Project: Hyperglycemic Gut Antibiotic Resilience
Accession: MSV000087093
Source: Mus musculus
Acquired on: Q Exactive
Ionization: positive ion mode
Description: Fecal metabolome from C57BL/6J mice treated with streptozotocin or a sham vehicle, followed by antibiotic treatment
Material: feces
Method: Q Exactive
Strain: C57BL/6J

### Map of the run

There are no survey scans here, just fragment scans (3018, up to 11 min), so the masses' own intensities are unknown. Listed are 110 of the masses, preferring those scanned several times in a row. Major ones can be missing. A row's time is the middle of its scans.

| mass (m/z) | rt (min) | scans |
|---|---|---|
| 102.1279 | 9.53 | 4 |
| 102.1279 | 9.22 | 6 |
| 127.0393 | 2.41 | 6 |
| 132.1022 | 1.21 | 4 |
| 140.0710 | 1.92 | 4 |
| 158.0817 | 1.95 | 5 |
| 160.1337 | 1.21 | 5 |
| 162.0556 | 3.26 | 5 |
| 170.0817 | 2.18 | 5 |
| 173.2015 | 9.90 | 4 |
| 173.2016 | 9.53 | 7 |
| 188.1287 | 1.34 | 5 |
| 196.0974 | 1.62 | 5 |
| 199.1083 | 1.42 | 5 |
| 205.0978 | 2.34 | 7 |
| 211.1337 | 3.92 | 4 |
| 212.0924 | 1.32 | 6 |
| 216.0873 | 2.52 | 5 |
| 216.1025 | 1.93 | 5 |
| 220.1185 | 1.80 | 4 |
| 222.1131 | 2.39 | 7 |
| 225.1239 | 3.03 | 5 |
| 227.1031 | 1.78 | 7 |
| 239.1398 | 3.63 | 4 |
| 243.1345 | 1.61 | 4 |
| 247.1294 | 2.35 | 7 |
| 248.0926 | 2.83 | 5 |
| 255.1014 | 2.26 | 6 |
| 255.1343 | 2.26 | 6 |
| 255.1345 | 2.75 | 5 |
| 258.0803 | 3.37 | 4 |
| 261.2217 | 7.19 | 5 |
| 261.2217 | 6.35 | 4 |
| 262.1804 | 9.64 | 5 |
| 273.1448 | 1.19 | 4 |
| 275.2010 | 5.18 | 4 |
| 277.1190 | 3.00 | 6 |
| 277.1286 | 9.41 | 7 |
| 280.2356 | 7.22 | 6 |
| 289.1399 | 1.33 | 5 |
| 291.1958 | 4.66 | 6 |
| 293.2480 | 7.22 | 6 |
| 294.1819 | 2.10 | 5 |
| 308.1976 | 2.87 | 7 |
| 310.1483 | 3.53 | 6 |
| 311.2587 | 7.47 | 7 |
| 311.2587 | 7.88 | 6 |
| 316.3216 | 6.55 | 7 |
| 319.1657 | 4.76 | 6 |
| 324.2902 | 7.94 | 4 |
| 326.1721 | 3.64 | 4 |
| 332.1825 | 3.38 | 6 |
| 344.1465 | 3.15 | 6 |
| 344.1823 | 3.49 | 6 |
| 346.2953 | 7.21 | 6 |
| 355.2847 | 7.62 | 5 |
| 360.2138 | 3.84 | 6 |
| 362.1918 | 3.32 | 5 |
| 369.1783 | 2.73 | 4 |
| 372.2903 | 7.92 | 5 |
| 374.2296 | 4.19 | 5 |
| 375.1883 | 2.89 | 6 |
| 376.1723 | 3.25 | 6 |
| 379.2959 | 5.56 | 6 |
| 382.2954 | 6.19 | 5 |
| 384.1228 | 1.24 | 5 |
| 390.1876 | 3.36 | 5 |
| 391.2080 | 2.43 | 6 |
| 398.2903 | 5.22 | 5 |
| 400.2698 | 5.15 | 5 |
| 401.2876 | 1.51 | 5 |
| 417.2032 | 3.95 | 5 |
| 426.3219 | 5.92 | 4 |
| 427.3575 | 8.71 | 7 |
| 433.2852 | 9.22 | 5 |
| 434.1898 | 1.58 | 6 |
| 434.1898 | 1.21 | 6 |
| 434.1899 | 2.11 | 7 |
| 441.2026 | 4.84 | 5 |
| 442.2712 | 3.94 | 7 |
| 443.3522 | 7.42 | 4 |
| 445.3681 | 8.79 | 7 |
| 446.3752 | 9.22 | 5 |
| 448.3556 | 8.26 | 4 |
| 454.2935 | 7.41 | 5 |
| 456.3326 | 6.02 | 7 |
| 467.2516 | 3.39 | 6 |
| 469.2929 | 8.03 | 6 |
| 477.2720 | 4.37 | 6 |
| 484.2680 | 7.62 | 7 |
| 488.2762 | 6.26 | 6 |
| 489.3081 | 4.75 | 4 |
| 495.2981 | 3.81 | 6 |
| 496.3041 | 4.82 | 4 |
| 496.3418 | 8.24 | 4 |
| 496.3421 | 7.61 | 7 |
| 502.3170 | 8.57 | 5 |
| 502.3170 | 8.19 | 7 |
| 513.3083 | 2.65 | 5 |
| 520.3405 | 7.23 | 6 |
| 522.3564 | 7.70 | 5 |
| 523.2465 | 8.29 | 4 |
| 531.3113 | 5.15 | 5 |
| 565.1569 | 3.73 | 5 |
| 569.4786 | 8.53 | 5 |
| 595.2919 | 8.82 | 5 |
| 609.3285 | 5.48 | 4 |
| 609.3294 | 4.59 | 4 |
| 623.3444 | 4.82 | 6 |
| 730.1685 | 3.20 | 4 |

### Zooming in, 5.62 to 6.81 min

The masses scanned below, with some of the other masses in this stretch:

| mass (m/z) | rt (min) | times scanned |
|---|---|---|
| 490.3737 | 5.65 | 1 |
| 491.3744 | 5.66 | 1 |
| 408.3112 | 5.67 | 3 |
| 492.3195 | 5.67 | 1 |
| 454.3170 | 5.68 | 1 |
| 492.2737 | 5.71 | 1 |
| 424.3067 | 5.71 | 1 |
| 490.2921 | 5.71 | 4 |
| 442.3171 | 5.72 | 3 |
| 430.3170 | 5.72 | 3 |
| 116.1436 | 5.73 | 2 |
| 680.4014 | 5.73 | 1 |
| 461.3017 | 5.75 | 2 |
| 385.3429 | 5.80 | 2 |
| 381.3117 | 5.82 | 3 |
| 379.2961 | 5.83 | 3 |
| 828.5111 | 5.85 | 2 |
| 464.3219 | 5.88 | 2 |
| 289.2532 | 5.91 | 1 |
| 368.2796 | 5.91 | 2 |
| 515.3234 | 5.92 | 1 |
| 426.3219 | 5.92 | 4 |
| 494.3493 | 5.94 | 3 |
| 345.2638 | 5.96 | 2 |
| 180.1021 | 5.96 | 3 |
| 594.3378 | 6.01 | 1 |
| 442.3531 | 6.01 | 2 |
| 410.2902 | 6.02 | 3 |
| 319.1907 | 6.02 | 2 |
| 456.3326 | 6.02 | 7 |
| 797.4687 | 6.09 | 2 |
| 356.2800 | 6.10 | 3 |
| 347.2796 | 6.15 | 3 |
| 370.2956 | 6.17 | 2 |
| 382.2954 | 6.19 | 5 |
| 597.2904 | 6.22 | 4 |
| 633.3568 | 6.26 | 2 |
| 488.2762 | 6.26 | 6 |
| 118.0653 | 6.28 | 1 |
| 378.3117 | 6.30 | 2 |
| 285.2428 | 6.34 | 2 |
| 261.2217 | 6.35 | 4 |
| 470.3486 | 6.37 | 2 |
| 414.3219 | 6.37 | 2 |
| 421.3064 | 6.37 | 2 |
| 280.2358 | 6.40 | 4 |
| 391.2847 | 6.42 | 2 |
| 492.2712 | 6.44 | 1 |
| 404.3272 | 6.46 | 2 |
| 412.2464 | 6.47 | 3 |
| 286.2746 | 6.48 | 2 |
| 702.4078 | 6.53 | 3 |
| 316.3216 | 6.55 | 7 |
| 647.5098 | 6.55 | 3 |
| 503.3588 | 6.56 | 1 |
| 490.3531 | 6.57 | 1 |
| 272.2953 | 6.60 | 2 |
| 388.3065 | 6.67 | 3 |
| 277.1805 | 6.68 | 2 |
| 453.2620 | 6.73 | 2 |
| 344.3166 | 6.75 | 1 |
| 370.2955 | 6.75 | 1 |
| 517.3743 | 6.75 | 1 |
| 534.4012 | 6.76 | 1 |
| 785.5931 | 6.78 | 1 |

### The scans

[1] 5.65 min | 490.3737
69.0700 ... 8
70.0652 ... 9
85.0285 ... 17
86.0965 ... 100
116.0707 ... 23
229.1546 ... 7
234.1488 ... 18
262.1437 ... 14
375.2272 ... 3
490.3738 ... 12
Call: Best ion formula, uncertain: C26H52NO7+. Another ion of the same compound would help confirm this.
Annotated peaks:
  69.0700 C5H9+
  70.0652 C4H8N+
  85.0285 C4H5O2+
  86.0965 C5H12N+
  116.0707 C5H10NO2+
  234.1488 C14H20NO2+
  262.1437 C15H20NO3+
  490.3738 C26H52NO7+ precursor

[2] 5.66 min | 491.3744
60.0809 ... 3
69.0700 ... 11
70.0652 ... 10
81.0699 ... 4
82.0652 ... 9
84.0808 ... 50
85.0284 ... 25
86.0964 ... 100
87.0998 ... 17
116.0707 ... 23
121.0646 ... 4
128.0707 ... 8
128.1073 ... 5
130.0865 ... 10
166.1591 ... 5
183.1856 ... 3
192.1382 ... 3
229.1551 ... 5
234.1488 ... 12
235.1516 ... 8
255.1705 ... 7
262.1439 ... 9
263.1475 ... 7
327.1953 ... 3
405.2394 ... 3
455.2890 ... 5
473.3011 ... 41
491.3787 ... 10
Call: By mass alone: 130.0865 C6H12NO2+, 128.1073 C7H14NO+, 128.0707 C6H10NO2+, 116.0707 C5H10NO2+, 86.0964 C5H12N+, 85.0284 C4H5O2+, 84.0808 C5H10N+, 82.0652 C5H8N+, 70.0652 C4H8N+, 69.0700 C5H9+. Possible markers: 86.0964 (leucine or isoleucine immonium), 85.0284 (the acylcarnitine marker), 84.0808 (lysine or pipecolate immonium). Formula: undetermined. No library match.

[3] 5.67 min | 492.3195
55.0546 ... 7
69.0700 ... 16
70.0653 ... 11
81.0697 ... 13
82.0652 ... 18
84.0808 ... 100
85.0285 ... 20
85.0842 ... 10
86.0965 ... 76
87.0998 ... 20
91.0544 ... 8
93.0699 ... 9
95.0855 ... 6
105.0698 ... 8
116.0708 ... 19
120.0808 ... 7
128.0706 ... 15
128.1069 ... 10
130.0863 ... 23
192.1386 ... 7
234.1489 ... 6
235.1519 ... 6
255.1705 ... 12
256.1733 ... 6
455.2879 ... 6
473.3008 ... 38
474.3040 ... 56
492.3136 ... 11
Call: By mass alone: 130.0863 C6H12NO2+, 128.1069 C7H14NO+, 128.0706 C6H10NO2+, 120.0808 C8H10N+, 116.0708 C5H10NO2+, 105.0698 C8H9+, 95.0855 C7H11+, 93.0699 C7H9+, 91.0544 C7H7+, 86.0965 C5H12N+, 85.0285 C4H5O2+, 84.0808 C5H10N+, 82.0652 C5H8N+, 81.0697 C6H9+, 70.0653 C4H8N+, 69.0700 C5H9+, 55.0546 C4H7+. Possible markers: 86.0965 (leucine or isoleucine immonium), 84.0808 (lysine or pipecolate immonium). Formula: undetermined. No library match.

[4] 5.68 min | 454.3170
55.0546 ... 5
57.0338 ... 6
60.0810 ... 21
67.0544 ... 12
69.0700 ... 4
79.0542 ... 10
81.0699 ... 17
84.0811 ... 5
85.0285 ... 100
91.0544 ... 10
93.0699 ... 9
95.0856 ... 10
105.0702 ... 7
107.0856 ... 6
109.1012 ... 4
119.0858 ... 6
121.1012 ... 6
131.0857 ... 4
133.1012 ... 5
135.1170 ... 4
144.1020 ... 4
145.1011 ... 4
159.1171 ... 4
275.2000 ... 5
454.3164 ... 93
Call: Lipid: CAR 18:3;O2 (C25H43NO6, [M+H]+).
Annotated peaks:
  55.0546 C4H7+
  57.0338 C3H5O+
  60.0810 C3H10N+
  67.0544 C5H7+
  69.0700 C5H9+
  79.0542 C6H7+
  81.0699 C6H9+
  84.0811 C5H10N+
  85.0285 C4H5O2+
  91.0544 C7H7+
  93.0699 C7H9+
  95.0856 C7H11+
  105.0702 C8H9+
  107.0856 C8H11+
  109.1012 C8H13+
  119.0858 C9H11+
  121.1012 C9H13+
  131.0857 C10H11+
  133.1012 C10H13+
  144.1020 C7H14NO2+
  145.1011 C11H13+
  275.2000 C18H27O2+ (loss of C7H17NO4)
  454.3164 C25H44NO6+ precursor

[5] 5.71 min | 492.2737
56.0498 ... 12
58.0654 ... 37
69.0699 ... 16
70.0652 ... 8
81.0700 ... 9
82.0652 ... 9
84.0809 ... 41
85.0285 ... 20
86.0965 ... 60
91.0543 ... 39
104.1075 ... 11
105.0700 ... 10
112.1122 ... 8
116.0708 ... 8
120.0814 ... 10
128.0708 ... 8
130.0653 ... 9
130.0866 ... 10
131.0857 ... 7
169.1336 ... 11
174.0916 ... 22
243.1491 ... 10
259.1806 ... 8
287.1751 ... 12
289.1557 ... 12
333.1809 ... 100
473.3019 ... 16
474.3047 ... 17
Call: Elutes with scan 4, and together they fit one molecule, C25H43NO6, as [M+H]+ there and [M+K]+ here. So this ion is probably C25H43KNO6+.
Annotated peaks:
  56.0498 C3H6N+
  58.0654 C3H8N+
  69.0699 C5H9+
  70.0652 C4H8N+
  81.0700 C6H9+
  82.0652 C5H8N+
  84.0809 C5H10N+
  85.0285 C4H5O2+
  86.0965 C5H12N+
  91.0543 C7H7+
  104.1075 C5H14NO+
  105.0700 C8H9+
  112.1122 C7H14N+
  116.0708 C5H10NO2+
  120.0814 C8H10N+
  128.0708 C6H10NO2+
  130.0653 C9H8N+
  130.0866 C6H12NO2+
  131.0857 C10H11+
  174.0916 C11H12NO+
  289.1557 C16H26KO2+

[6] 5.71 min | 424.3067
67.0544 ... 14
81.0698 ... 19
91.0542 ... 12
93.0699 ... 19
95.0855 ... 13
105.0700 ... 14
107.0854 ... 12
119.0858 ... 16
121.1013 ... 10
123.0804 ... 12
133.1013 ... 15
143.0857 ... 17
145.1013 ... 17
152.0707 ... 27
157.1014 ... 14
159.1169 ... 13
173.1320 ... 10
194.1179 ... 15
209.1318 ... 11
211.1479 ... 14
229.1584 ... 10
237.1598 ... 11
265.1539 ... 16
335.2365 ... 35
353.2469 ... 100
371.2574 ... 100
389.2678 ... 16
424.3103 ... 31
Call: The ion is C24H42NO5+. Likely class: Steroids and steroid derivatives. This scan alone may not settle the call.
Annotated peaks:
  67.0544 C5H7+
  81.0698 C6H9+
  91.0542 C7H7+
  93.0699 C7H9+
  95.0855 C7H11+
  105.0700 C8H9+
  107.0854 C8H11+
  119.0858 C9H11+
  121.1013 C9H13+
  123.0804 C8H11O+
  133.1013 C10H13+
  143.0857 C11H11+
  145.1013 C11H13+
  152.0707 C8H10NO2+
  157.1014 C12H13+
  159.1169 C12H15+
  173.1320 C13H17+
  194.1179 C11H16NO2+
  209.1318 C16H17+
  211.1479 C16H19+
  229.1584 C16H21O+
  335.2365 C24H31O+
  353.2469 C24H33O2+
  371.2574 C24H35O3+ (loss of 2 H2O + NH3)
  389.2678 C24H37O4+ (loss of H2O + NH3)
  424.3103 C24H42NO5+ precursor

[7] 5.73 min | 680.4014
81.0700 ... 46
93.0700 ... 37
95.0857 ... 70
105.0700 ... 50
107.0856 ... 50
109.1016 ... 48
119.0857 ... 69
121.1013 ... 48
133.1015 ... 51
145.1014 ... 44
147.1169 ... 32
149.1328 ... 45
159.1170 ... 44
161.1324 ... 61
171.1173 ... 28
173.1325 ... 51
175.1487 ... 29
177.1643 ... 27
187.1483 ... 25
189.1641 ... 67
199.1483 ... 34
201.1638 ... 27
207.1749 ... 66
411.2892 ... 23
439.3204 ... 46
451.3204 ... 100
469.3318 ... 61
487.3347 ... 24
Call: [M+NH4]+ of C36H54O11; a weak lead is CC1(C(=O)O)CC(=O)C2(C)CCC3(C)C(=CCC4C5(C)CCC(OC6OC(C(=O)O)C(O)C(O)C6O)C(C)(CO)C5CCC43C)C2C1 or something close to it.
Annotated peaks:
  81.0700 C6H9+
  93.0700 C7H9+
  95.0857 C7H11+
  105.0700 C8H9+
  107.0856 C8H11+
  109.1016 C8H13+
  119.0857 C9H11+
  121.1013 C9H13+
  133.1015 C10H13+
  145.1014 C11H13+
  147.1169 C11H15+
  149.1328 C11H17+
  159.1170 C12H15+
  161.1324 C12H17+
  171.1173 C13H15+
  173.1325 C13H17+
  175.1487 C13H19+
  177.1643 C13H21+
  187.1483 C14H19+
  189.1641 C14H21+
  199.1483 C15H19+
  201.1638 C15H21+
  207.1749 C14H23O+
  411.2892 C27H39O3+
  439.3204 C29H43O3+
  451.3204 C30H43O3+
  469.3318 C30H45O4+

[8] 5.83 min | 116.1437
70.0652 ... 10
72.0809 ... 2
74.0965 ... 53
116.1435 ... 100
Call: Ion C7H18N+, likely [M+H]+ of C7H17N; structure open. Likely class: Organonitrogen compounds.
Chance of each structure for C7H17N [M+H]+:
  Butylisopropylamine, CCCCNC(C)C 0.17
  methanidyl(dipropyl)azanium, [CH2-][NH+](CCC)CCC 0.03
  other 0.80
Annotated peaks:
  74.0965 C4H12N+ (loss of C3H6)
  116.1435 C7H18N+ precursor

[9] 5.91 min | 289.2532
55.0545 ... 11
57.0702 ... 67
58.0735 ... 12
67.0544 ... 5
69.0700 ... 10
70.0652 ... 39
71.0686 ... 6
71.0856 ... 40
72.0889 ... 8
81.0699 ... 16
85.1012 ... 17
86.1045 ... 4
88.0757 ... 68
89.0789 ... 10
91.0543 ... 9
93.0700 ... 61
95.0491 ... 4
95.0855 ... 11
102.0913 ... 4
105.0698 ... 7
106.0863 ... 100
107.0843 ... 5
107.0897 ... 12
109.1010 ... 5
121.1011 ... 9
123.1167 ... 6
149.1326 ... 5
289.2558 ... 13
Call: By mass alone: 123.1167 C9H15+, 121.1011 C9H13+, 109.1010 C8H13+, 105.0698 C8H9+, 95.0855 C7H11+, 93.0700 C7H9+, 91.0543 C7H7+, 88.0757 C4H10NO+, 85.1012 C6H13+, 81.0699 C6H9+, 71.0856 C5H11+, 70.0652 C4H8N+, 69.0700 C5H9+, 57.0702 C4H9+, 55.0545 C4H7+. Possible markers: 70.0652 (proline immonium). Formula: undetermined. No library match.

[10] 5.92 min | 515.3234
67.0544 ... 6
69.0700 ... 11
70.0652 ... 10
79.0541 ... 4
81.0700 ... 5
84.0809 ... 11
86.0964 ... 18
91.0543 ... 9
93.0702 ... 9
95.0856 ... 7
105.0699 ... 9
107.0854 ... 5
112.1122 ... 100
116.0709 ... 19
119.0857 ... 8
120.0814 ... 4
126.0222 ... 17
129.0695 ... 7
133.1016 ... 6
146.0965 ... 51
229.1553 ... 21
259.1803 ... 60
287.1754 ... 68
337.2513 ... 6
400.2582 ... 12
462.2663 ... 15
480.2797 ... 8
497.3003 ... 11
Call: Ion C28H43N4O5+, likely [M+H]+ of C28H42N4O5; structure open.
Annotated peaks:
  67.0544 C5H7+
  69.0700 C5H9+
  70.0652 C4H8N+
  79.0541 C6H7+
  81.0700 C6H9+
  84.0809 C5H10N+
  86.0964 C5H12N+
  91.0543 C7H7+
  93.0702 C7H9+
  95.0856 C7H11+
  105.0699 C8H9+
  107.0854 C8H11+
  112.1122 C7H14N+
  116.0709 C5H10NO2+
  119.0857 C9H11+
  120.0814 C8H10N+
  129.0695 C10H9+
  133.1016 C10H13+
  146.0965 C10H12N+
  229.1553 C11H21N2O3+
  259.1803 C16H23N2O+
  287.1754 C17H23N2O2+
  400.2582 C23H34N3O3+ (loss of C5H9NO2)

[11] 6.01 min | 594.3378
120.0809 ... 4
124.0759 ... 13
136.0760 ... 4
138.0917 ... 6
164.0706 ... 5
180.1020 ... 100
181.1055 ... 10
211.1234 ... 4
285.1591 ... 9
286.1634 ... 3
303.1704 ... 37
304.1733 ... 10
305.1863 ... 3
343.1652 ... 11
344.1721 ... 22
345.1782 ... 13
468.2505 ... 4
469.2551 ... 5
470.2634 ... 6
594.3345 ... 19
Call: Ion C33H45N4O6+, likely [M+H]+ of C33H44N4O6; structure open. Likely class: Tetrapyrroles and derivatives. What was isolated is the M+1 isotope of that ion.

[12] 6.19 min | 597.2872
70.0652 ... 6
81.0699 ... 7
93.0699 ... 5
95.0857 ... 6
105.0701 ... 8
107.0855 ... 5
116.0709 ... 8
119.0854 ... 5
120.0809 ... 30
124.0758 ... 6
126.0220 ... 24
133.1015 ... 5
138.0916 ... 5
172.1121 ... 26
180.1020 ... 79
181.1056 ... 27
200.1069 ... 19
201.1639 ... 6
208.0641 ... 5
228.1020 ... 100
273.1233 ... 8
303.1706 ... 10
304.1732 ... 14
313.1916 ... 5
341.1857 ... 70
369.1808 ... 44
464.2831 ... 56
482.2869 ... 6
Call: [M+NH4]+ of C26H45NO9S2; a weak lead is Taurochenodeoxycholic acid 3-sulfate, CC(CCC(=O)NCCS(=O)(=O)O)C1CCC2C3C(O)CC4CC(OS(=O)(=O)O)CCC4(C)C3CCC12C or something close to it.
Annotated peaks:
  70.0652 C4H8N+
  81.0699 C6H9+
  93.0699 C7H9+
  95.0857 C7H11+
  105.0701 C8H9+
  107.0855 C8H11+
  116.0709 C5H10NO2+
  119.0854 C9H11+
  120.0809 C8H10N+
  124.0758 C7H10NO+
  126.0220 C2H8NO3S+
  133.1015 C10H13+
  138.0916 C8H12NO+
  172.1121 C12H14N+
  180.1020 C10H14NO2+
  200.1069 C13H14NO+
  201.1639 C15H21+
  208.0641 C7H14NO4S+
  228.1020 C14H14NO2+
  273.1233 C15H17N2O3+
  303.1706 C17H23N2O3+
  304.1732 C18H26NOS+
  313.1916 C19H25N2O2+

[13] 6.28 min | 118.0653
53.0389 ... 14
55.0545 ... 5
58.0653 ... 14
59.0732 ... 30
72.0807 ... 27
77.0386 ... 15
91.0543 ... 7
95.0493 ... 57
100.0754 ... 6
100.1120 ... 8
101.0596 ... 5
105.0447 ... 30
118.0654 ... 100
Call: The ion is C8H8N+.

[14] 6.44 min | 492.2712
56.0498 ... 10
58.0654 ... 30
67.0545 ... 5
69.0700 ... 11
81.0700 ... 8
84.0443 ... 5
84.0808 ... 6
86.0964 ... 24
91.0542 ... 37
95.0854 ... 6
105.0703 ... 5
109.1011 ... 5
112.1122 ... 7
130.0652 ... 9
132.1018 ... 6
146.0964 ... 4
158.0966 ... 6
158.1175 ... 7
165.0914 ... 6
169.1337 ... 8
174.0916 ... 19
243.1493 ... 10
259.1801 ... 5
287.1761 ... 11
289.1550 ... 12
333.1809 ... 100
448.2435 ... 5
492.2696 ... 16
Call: Best ion formula, uncertain: C25H38N3O7+.
Annotated peaks:
  56.0498 C3H6N+
  58.0654 C3H8N+
  67.0545 C5H7+
  69.0700 C5H9+
  81.0700 C6H9+
  84.0443 C4H6NO+
  84.0808 C5H10N+
  86.0964 C5H12N+
  91.0542 C7H7+
  95.0854 C7H11+
  105.0703 C8H9+
  109.1011 C8H13+
  112.1122 C7H14N+
  130.0652 C9H8N+
  132.1018 C6H14NO2+
  146.0964 C10H12N+
  158.0966 C11H12N+
  158.1175 C8H16NO2+
  165.0914 C10H13O2+
  169.1337 C9H17N2O+
  174.0916 C11H12NO+
  243.1493 C15H19N2O+
  259.1801 C16H23N2O+
  287.1761 C17H23N2O2+
  289.1550 C16H21N2O3+
  333.1809 C18H25N2O4+ (loss of C7H13NO3)
  448.2435 C23H34N3O6+ (loss of C2H4O)
  492.2696 C25H38N3O7+ precursor

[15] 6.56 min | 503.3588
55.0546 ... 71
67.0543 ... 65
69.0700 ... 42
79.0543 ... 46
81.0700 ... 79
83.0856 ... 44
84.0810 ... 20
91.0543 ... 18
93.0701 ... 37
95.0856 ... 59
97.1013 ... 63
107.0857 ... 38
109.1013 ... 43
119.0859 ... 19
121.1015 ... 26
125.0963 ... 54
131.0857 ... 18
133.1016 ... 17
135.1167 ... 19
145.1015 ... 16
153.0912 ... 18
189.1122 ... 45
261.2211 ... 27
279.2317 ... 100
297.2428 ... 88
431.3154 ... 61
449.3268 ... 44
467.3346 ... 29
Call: Mass differences fit 3 H2O to 449.3268. By mass alone: 145.1015 C11H13+, 135.1167 C10H15+, 133.1016 C10H13+, 131.0857 C10H11+, 125.0963 C8H13O+, 121.1015 C9H13+, 119.0859 C9H11+, 109.1013 C8H13+, 107.0857 C8H11+, 97.1013 C7H13+, 95.0856 C7H11+, 93.0701 C7H9+, 91.0543 C7H7+, 84.0810 C5H10N+, 83.0856 C6H11+, 81.0700 C6H9+, 79.0543 C6H7+, 69.0700 C5H9+, 67.0543 C5H7+, 55.0546 C4H7+. Possible markers: 91.0543 (benzyl or tropylium), 84.0810 (lysine or pipecolate immonium). Formula: undetermined. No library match.

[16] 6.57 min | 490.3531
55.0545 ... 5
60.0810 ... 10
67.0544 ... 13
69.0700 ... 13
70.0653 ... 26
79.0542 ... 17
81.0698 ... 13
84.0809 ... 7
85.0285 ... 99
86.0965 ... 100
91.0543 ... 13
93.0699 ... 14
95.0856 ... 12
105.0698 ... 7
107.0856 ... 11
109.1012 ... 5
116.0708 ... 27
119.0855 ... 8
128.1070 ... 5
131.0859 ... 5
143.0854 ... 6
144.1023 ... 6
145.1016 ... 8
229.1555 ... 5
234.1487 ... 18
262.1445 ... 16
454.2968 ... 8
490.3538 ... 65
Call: The ion is C29H48NO5+. This scan alone may not settle the call.
Annotated peaks:
  55.0545 C4H7+
  67.0544 C5H7+
  69.0700 C5H9+
  79.0542 C6H7+
  81.0698 C6H9+
  85.0285 C4H5O2+
  91.0543 C7H7+
  93.0699 C7H9+
  95.0856 C7H11+
  105.0698 C8H9+
  107.0856 C8H11+
  109.1012 C8H13+
  119.0855 C9H11+
  131.0859 C10H11+
  143.0854 C11H11+
  145.1016 C11H13+
  234.1487 C14H20NO2+
  262.1445 C15H20NO3+
  490.3538 C29H48NO5+ precursor

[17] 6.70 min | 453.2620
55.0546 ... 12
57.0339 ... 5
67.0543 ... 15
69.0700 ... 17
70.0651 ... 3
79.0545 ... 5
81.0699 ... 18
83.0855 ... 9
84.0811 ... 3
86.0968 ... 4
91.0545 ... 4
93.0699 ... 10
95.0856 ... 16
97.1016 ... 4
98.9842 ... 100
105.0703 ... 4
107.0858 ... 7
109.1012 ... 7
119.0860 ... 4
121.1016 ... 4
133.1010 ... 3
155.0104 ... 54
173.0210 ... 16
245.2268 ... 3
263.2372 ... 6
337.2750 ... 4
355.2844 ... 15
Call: Likely the lipid LPA 18:1;O (C21H41O8P, [M+H]+).
Annotated peaks:
  55.0546 C4H7+
  57.0339 C3H5O+
  67.0543 C5H7+
  69.0700 C5H9+
  79.0545 C6H7+
  81.0699 C6H9+
  83.0855 C6H11+
  93.0699 C7H9+
  95.0856 C7H11+
  97.1016 C7H13+
  98.9842 H4O4P+
  107.0858 C8H11+
  109.1012 C8H13+
  121.1016 C9H13+
  155.0104 C3H8O5P+
  173.0210 C3H10O6P+
  263.2372 C18H31O+
  355.2844 C21H39O4+ (loss of H3PO4)

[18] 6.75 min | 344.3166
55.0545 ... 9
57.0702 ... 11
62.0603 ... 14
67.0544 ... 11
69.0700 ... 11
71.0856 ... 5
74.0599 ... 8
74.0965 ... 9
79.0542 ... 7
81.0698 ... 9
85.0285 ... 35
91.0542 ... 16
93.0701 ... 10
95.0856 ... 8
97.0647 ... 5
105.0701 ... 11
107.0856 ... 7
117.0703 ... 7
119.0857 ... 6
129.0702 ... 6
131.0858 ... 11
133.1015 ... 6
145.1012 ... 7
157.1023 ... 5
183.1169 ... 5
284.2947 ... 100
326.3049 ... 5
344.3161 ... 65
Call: Ion C20H42NO3+, likely [M+H]+ of C20H41NO3; structure open.
Annotated peaks:
  55.0545 C4H7+
  57.0702 C4H9+
  62.0603 C2H8NO+
  67.0544 C5H7+
  69.0700 C5H9+
  71.0856 C5H11+
  74.0599 C3H8NO+
  74.0965 C4H12N+
  79.0542 C6H7+
  81.0698 C6H9+
  85.0285 C4H5O2+
  91.0542 C7H7+
  93.0701 C7H9+
  95.0856 C7H11+
  97.0647 C6H9O+
  105.0701 C8H9+
  107.0856 C8H11+
  117.0703 C9H9+
  119.0857 C9H11+
  131.0858 C10H11+
  133.1015 C10H13+
  145.1012 C11H13+
  284.2947 C18H38NO+ (loss of C2H4O2)
  326.3049 C20H40NO2+ (loss of H2O)
  344.3161 C20H42NO3+ precursor

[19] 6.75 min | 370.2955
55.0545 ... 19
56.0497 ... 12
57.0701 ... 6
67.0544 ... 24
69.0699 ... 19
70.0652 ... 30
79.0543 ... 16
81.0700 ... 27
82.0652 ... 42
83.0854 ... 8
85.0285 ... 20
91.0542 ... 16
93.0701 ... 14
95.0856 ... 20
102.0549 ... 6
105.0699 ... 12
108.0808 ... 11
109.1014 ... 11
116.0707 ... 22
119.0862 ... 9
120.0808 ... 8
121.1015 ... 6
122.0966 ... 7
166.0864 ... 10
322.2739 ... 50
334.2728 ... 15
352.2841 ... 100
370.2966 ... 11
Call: The ion is C21H40NO4+.
Annotated peaks:
  55.0545 C4H7+
  56.0497 C3H6N+
  57.0701 C4H9+
  67.0544 C5H7+
  69.0699 C5H9+
  70.0652 C4H8N+
  79.0543 C6H7+
  81.0700 C6H9+
  82.0652 C5H8N+
  83.0854 C6H11+
  85.0285 C4H5O2+
  91.0542 C7H7+
  93.0701 C7H9+
  95.0856 C7H11+
  102.0549 C4H8NO2+
  105.0699 C8H9+
  108.0808 C7H10N+
  109.1014 C8H13+
  116.0707 C5H10NO2+
  119.0862 C9H11+
  120.0808 C8H10N+
  121.1015 C9H13+
  122.0966 C8H12N+
  166.0864 C9H12NO2+
  322.2739 C20H36NO2+ (loss of CH4O2)
  352.2841 C21H38NO3+ (loss of H2O)
  370.2966 C21H40NO4+ precursor

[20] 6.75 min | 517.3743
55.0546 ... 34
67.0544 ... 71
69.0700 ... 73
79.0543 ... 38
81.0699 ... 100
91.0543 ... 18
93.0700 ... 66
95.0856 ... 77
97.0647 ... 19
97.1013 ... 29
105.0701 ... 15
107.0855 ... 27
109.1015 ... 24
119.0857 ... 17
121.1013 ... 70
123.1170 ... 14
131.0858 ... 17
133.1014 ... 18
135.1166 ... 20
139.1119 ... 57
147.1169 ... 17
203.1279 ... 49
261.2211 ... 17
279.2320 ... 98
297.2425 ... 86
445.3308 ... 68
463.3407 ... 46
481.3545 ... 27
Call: Ion C28H53O8+, likely [M+H]+ of C28H52O8; structure open. Likely class: Fatty Acyls.
Annotated peaks:
  55.0546 C4H7+
  67.0544 C5H7+
  69.0700 C5H9+
  79.0543 C6H7+
  81.0699 C6H9+
  91.0543 C7H7+
  93.0700 C7H9+
  95.0856 C7H11+
  97.0647 C6H9O+
  97.1013 C7H13+
  105.0701 C8H9+
  107.0855 C8H11+
  109.1015 C8H13+
  119.0857 C9H11+
  121.1013 C9H13+
  123.1170 C9H15+
  131.0858 C10H11+
  133.1014 C10H13+
  135.1166 C10H15+
  139.1119 C9H15O+
  147.1169 C11H15+
  203.1279 C10H19O4+
  261.2211 C18H29O+
  279.2320 C18H31O2+
  297.2425 C18H33O3+
  445.3308 C28H45O4+
  463.3407 C28H47O5+ (loss of 3 H2O)
  481.3545 C28H49O6+ (loss of 2 H2O)

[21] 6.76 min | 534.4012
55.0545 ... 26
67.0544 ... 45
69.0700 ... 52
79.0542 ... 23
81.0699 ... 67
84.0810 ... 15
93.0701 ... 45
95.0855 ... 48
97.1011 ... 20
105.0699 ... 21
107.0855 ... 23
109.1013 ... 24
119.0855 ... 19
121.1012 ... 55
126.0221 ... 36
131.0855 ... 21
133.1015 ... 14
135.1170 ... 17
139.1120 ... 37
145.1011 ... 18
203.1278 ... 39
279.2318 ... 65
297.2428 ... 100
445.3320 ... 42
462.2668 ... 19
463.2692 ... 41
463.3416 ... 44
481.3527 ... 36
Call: Elutes with scan 20, and the two masses fit one molecule, C28H52O8, as [M+H]+ there and [M+NH4]+ here. That would make the ion C28H56NO8+.
Annotated peaks:
  55.0545 C4H7+
  67.0544 C5H7+
  69.0700 C5H9+
  79.0542 C6H7+
  81.0699 C6H9+
  93.0701 C7H9+
  95.0855 C7H11+
  97.1011 C7H13+
  105.0699 C8H9+
  107.0855 C8H11+
  109.1013 C8H13+
  119.0855 C9H11+
  121.1012 C9H13+
  131.0855 C10H11+
  133.1015 C10H13+
  135.1170 C10H15+
  139.1120 C9H15O+
  145.1011 C11H13+
  203.1278 C10H19O4+
  279.2318 C18H31O2+
  297.2428 C18H33O3+
  445.3320 C28H45O4+
  463.3416 C28H47O5+
  481.3527 C28H49O6+ (loss of 2 H2O + NH3)

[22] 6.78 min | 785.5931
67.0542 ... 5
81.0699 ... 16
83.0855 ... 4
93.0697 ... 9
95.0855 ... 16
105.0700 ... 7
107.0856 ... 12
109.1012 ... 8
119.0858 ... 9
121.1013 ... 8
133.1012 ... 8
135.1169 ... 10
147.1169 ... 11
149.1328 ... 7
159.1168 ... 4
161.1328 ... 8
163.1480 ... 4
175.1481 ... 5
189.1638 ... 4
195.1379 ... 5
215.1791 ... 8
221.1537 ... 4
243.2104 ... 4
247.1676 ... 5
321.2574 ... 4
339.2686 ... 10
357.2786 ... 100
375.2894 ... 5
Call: The ion is C48H81O8+. Likely class: Steroids and steroid derivatives.
Annotated peaks:
  67.0542 C5H7+
  81.0699 C6H9+
  93.0697 C7H9+
  95.0855 C7H11+
  105.0700 C8H9+
  107.0856 C8H11+
  109.1012 C8H13+
  119.0858 C9H11+
  121.1013 C9H13+
  133.1012 C10H13+
  135.1169 C10H15+
  147.1169 C11H15+
  149.1328 C11H17+
  159.1168 C12H15+
  161.1328 C12H17+
  163.1480 C12H19+
  175.1481 C13H19+
  189.1638 C14H21+
  195.1379 C12H19O2+
  215.1791 C16H23+
  321.2574 C24H33+
  339.2686 C24H35O+
  357.2786 C24H37O2+
  375.2894 C24H39O3+

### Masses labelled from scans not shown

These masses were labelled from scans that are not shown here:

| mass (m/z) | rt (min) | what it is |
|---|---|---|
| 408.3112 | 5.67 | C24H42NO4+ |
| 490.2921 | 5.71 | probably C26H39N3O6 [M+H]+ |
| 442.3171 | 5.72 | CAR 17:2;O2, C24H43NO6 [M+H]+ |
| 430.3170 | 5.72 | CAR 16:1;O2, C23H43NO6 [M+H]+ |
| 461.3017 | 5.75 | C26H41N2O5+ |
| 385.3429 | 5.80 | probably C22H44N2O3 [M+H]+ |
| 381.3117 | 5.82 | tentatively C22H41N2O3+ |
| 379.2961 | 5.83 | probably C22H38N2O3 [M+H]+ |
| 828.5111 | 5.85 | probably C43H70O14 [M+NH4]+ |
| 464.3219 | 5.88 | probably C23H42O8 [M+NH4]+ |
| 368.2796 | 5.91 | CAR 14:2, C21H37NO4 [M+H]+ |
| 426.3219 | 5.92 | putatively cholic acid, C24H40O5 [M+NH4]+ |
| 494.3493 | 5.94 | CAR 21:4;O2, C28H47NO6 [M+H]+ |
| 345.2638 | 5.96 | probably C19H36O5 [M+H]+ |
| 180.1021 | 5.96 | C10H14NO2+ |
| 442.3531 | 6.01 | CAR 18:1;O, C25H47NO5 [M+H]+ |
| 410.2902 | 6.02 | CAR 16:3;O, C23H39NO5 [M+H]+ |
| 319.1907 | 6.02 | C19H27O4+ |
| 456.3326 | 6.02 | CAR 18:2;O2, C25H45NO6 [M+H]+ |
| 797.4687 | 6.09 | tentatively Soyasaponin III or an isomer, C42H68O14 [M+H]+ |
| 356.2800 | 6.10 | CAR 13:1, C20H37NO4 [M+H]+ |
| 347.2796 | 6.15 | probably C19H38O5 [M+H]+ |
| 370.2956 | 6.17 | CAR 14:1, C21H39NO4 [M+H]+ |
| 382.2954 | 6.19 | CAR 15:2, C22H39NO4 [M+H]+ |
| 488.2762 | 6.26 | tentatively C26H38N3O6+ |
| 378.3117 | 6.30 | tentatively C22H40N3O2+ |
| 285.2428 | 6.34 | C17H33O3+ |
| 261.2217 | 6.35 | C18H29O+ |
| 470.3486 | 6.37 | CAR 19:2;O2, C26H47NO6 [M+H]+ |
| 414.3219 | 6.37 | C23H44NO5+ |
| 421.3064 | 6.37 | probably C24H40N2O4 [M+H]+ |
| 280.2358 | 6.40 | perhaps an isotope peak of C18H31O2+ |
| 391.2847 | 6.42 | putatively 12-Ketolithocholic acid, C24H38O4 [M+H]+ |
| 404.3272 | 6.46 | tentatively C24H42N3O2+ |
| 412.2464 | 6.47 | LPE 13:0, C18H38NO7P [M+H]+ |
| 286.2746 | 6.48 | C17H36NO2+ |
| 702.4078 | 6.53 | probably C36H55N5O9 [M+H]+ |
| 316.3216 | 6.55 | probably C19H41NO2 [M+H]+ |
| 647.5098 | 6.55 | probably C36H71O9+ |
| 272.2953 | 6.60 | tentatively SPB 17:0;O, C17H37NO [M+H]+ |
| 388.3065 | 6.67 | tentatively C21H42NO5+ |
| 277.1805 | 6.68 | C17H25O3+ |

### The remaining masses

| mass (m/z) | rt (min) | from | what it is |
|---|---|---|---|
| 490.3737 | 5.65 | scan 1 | tentatively C26H52NO7+ |
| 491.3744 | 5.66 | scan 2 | no label |
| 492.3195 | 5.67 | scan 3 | no label |
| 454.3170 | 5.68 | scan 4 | CAR 18:3;O2, C25H43NO6 [M+H]+ |
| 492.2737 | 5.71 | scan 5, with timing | probably [M+K]+ of the molecule that gives 454.3170 (CAR 18:3;O2) |
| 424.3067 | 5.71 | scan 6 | probably C24H42NO5+ |
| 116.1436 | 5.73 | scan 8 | probably C7H17N [M+H]+ |
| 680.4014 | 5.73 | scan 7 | tentatively CC1(C(=O)O)CC(=O)C2(C)CCC3(C)C(=CCC4C5(C)CCC(OC6OC(C(=O)O)C(O)C(O)C6O)C(C)(CO)C5CCC43C)C2C1 or an isomer, C36H54O11 [M+NH4]+ |
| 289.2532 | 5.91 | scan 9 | no label |
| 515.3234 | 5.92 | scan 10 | probably C28H42N4O5 [M+H]+ |
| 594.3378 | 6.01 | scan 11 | perhaps an isotope peak of C33H45N4O6+ |
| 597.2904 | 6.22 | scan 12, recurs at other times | tentatively Taurochenodeoxycholic acid 3-sulfate or an isomer, C26H45NO9S2 [M+NH4]+ (perhaps background, or a peak's tail) |
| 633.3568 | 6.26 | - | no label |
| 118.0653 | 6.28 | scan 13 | probably C8H8N+ |
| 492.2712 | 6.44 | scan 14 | tentatively C25H38N3O7+ |
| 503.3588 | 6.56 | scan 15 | no label |
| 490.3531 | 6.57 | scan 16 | probably C29H48NO5+ |
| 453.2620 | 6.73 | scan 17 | likely LPA 18:1;O, C21H41O8P [M+H]+ |
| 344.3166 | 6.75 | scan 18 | probably C20H41NO3 [M+H]+ |
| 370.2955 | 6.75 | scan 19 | C21H40NO4+ |
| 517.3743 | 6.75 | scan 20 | probably C28H52O8 [M+H]+ |
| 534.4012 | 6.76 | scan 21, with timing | probably [M+NH4]+ of the molecule that gives 517.3743 (C28H52O8) |
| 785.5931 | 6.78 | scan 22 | C48H81O8+ |

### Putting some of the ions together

- At 5.68 min, 2 masses probably come from one molecule, CAR 18:3;O2 (C25H43NO6): 454.3170 [M+H]+ and 492.2737 [M+K]+.
- At 6.75 min, 2 masses probably come from one molecule, C28H52O8: 517.3743 [M+H]+ and 534.4012 [M+NH4]+.